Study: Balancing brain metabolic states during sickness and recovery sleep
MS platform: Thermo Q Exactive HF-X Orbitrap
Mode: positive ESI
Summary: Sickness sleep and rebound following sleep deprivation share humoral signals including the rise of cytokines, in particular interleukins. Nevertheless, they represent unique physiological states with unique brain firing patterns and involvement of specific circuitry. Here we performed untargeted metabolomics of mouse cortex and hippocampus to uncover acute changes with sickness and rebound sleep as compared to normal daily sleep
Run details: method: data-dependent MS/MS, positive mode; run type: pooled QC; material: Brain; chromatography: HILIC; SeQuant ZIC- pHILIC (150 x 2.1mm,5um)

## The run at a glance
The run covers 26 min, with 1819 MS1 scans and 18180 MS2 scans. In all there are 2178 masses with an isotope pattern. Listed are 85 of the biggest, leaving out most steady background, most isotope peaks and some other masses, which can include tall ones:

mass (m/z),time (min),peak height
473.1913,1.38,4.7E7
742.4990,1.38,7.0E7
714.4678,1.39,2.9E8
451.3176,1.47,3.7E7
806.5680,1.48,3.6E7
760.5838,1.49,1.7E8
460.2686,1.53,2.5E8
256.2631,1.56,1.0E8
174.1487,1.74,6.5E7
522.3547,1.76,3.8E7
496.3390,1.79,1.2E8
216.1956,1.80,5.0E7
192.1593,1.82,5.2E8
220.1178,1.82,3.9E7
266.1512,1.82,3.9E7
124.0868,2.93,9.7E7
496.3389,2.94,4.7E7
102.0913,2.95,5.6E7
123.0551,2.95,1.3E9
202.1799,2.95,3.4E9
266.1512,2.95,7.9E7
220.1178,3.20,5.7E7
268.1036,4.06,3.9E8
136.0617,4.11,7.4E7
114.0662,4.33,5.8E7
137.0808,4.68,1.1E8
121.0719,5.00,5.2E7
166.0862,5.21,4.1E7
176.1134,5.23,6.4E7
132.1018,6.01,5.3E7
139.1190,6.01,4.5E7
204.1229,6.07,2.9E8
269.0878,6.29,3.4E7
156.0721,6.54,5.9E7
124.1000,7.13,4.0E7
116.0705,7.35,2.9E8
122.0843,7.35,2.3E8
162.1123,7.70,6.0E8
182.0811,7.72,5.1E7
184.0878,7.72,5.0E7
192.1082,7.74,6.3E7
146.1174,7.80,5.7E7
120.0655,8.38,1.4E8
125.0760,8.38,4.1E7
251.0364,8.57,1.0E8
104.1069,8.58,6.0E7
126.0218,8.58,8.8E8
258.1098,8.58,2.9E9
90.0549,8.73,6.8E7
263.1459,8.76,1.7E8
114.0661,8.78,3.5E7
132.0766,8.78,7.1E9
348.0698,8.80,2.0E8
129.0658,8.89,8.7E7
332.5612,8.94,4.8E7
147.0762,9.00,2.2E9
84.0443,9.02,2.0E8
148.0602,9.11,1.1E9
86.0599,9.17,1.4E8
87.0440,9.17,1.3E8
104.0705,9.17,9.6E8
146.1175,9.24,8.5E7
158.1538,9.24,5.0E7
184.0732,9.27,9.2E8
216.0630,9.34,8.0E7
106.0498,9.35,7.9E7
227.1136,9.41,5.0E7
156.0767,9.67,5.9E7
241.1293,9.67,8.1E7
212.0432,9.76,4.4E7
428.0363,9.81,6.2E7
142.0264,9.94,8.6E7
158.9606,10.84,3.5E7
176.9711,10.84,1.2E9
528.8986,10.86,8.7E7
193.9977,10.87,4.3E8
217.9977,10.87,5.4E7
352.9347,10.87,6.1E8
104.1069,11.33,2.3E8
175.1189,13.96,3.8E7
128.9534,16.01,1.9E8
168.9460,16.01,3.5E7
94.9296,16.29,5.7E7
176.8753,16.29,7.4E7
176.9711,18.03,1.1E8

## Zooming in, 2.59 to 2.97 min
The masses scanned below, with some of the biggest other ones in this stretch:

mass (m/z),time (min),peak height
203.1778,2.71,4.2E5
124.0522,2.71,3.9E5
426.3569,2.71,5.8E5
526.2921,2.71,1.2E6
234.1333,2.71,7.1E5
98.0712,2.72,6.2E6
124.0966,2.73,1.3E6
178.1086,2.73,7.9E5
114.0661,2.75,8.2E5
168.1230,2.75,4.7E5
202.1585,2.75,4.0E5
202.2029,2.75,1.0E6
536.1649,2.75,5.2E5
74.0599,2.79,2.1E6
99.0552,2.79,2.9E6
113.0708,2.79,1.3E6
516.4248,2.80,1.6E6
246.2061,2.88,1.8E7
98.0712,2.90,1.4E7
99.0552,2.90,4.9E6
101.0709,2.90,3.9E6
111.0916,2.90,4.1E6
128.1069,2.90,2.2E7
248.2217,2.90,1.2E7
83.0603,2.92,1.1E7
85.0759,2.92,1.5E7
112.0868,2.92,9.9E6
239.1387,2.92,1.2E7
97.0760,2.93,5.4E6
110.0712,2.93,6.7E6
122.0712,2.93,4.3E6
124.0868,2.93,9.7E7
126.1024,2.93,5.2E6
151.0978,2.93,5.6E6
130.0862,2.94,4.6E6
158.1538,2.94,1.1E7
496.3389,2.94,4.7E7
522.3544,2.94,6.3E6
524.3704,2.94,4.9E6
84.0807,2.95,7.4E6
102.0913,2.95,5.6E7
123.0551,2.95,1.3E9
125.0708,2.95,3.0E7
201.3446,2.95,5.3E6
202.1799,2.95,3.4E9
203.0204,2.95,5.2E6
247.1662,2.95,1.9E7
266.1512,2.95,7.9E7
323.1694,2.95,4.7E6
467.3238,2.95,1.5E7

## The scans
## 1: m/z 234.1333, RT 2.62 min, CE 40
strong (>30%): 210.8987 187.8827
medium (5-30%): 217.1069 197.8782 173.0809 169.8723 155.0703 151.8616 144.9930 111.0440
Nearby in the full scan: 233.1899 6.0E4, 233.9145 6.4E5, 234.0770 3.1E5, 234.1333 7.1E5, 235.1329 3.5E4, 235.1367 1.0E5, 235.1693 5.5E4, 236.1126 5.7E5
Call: Fragments: 217.1069 C10H17O5+, 173.0809 C8H13O4+, 155.0703 C8H11O3+. The ion is C10H20NO5+. Some main peaks are unassigned, so the spectrum may be mixed. The spectrum may be mixed.

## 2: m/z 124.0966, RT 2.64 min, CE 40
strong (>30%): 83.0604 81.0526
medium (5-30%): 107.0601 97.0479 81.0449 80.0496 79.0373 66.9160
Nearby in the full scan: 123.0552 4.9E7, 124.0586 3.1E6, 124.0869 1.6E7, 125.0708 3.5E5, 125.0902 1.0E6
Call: Not annotated. The spectrum may be mixed.

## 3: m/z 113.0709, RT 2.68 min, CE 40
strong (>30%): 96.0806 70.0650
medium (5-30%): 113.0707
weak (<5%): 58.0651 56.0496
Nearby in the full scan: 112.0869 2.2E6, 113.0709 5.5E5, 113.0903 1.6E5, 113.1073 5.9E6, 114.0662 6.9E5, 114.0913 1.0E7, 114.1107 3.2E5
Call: Fragment formulas: 70.0650 C4H8N+, 58.0651 C3H8N+, 56.0496 C3H6N+. Ion C5H9N2O+, likely [M+H]+ of C5H8N2O; structure open. The spectrum may be mixed.

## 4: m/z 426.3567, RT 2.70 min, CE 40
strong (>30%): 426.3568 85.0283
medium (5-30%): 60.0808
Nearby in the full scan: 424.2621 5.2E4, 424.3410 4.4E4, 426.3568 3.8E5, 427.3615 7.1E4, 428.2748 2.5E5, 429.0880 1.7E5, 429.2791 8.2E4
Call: Assigned product ions: 85.0283 C4H5O2+, 60.0808 C3H10N+. The ion is C25H48NO4+. Class: Fatty Acyls.

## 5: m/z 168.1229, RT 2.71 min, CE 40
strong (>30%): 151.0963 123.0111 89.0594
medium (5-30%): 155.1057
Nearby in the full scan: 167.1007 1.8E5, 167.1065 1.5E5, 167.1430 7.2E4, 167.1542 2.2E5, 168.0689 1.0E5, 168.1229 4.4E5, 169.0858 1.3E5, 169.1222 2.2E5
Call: Fragment formulas: 151.0963 C6H15O4+, 89.0594 C4H9O2+. The ion is C6H18NO4+.
Possible structures for C6H14O4 [M+NH4]+ (probability): 16% Triethylene glycol, OCCOCCOCCO; 84% none of these

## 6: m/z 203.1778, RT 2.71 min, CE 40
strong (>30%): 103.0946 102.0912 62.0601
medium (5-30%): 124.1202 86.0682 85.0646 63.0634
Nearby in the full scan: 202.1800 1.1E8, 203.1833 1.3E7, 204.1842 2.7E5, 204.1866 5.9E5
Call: The ion at 102.0912 would be the monomer if this is a proton-bound dimer. The spectrum may be mixed.

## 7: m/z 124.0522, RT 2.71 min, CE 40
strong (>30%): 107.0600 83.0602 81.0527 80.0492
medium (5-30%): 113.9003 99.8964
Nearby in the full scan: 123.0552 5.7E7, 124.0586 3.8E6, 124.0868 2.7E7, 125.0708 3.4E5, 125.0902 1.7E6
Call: Fragments with one fitting formula: 80.0492 C5H6N+. The spectrum may be mixed.

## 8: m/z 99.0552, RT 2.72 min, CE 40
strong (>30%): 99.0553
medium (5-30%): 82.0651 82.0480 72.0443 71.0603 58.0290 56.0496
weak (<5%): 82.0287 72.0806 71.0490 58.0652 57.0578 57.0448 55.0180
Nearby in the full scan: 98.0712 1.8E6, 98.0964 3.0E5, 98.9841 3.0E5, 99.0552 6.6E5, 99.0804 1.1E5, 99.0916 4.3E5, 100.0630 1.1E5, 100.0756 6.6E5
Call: Assigned ions: 72.0443 C3H6NO+, 71.0603 C3H7N2+, 56.0496 C3H6N+. The ion is C4H7N2O+.

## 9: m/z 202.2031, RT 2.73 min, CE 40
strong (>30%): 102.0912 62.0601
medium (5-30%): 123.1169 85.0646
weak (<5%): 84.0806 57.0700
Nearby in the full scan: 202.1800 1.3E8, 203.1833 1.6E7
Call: Not annotated. The spectrum may be mixed.

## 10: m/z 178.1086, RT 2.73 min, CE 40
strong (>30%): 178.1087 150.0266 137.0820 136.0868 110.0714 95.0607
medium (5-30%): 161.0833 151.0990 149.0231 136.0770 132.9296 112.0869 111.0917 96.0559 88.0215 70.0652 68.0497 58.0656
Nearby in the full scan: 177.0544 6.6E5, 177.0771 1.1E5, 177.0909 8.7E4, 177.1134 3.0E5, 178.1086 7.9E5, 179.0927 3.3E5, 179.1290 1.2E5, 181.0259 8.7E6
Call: The ion is C8H12N5+. A better scan would help confirm this.

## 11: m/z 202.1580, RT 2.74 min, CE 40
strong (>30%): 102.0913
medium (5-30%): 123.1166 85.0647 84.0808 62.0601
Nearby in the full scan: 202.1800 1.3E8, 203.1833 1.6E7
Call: Fragments with one fitting formula: 123.1166 C9H15+, 84.0808 C5H10N+. The spectrum may be mixed.

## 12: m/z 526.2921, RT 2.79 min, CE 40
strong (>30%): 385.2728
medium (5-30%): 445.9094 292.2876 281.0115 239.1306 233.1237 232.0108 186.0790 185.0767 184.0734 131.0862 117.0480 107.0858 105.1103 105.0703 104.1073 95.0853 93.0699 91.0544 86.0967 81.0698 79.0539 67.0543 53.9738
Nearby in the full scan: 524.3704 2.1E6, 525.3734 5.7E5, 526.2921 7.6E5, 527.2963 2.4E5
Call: Assigned product ions: 385.2728 C25H37O3+, 184.0734 C5H15NO4P+, 104.1073 C5H14NO+, 91.0544 C7H7+. Tentative composition C27H45NO7P+. Class: Glycerophospholipids.

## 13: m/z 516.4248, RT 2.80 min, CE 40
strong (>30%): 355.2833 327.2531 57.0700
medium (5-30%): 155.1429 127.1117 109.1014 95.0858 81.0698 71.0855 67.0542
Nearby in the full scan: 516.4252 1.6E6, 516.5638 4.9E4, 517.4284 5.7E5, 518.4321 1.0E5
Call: Fragments: 355.2833 C21H39O4+, 327.2531 C19H35O4+. Ion C29H58NO6+, likely [M+NH4]+ of C29H54O6; structure open. Class: Glycerolipids.

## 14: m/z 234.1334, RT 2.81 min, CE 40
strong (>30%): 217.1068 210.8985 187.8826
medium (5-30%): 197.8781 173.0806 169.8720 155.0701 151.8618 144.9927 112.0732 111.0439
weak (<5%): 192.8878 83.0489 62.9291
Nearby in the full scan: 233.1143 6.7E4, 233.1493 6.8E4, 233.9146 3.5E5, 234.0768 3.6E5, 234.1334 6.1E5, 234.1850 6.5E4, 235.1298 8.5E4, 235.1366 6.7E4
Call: Assigned product ions: 217.1068 C10H17O5+, 173.0806 C8H13O4+. The ion is C10H20NO5+. Some main peaks are unassigned, so the spectrum may be mixed. The spectrum may be mixed.

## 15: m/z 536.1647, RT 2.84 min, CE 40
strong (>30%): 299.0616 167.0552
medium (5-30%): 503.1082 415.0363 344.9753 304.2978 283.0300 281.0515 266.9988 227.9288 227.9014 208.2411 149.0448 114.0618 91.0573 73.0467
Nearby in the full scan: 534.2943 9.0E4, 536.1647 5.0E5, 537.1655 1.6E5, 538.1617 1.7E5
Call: Reads as siloxane background ion.

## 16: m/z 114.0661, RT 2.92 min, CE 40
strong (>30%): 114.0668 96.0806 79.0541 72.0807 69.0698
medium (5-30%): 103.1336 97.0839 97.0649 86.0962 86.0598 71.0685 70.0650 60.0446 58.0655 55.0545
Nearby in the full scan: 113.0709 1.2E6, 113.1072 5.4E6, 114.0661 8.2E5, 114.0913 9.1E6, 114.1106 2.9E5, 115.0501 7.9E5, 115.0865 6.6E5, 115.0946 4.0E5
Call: Fragment formulas: 60.0446 C2H6NO+, 58.0655 C3H8N+. Tentative composition C4H8N3O+. The spectrum may be mixed.

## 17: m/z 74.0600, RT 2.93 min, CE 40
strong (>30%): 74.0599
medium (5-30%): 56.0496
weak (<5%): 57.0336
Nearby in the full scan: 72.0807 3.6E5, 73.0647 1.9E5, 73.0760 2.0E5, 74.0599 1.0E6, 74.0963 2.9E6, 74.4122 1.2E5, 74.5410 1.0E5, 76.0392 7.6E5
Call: Ion C3H8NO+, likely [M+H]+ of C3H7NO; structure open. The spectrum may be mixed.
Possible structures for C3H7NO [M+H]+ (probability): 32% Aminoacetone, CC(=O)CN; 68% none of these

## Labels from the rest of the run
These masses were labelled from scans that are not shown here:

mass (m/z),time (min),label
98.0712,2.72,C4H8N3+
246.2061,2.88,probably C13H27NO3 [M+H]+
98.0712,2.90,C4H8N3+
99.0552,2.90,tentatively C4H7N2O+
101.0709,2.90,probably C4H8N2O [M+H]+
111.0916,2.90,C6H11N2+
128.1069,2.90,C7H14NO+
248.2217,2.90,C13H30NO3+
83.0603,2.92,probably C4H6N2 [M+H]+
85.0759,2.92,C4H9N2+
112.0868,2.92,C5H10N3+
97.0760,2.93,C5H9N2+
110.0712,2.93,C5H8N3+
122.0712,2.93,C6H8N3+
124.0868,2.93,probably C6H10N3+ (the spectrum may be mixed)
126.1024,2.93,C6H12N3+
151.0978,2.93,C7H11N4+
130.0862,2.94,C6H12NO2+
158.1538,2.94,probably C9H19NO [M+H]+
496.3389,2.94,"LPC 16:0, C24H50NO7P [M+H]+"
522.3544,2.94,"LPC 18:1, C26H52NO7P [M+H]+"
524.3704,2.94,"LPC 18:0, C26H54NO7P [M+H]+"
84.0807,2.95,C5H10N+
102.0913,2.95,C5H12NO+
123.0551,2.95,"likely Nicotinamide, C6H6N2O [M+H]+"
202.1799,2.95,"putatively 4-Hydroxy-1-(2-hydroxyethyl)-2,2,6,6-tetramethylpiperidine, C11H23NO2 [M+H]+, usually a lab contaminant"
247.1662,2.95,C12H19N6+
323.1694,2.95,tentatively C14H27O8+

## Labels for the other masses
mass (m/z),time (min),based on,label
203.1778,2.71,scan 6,unknown
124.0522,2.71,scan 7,unknown
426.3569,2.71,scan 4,C25H48NO4+
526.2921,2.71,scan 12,tentatively C27H45NO7P+
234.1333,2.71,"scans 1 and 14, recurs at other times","probably C10H20NO5+ (the spectrum may be mixed) (perhaps background, or a peak's tail)"
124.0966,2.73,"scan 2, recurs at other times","unknown (perhaps background, or a peak's tail)"
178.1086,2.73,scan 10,probably C8H12N5+
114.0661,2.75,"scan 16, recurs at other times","tentatively C4H8N3O+ (the spectrum may be mixed) (perhaps background, or a peak's tail)"
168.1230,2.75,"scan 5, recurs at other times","C6H18NO4+ (perhaps background, or a peak's tail)"
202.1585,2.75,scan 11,unknown
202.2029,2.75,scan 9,unknown
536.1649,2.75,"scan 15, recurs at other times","probably a siloxane background ion (perhaps background, or a peak's tail)"
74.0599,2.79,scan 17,probably C3H7NO [M+H]+ (the spectrum may be mixed)
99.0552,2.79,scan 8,C4H7N2O+
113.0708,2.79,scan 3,probably C5H8N2O [M+H]+ (the spectrum may be mixed)
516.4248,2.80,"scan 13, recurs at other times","probably C29H54O6 [M+NH4]+ (perhaps background, or a peak's tail)"
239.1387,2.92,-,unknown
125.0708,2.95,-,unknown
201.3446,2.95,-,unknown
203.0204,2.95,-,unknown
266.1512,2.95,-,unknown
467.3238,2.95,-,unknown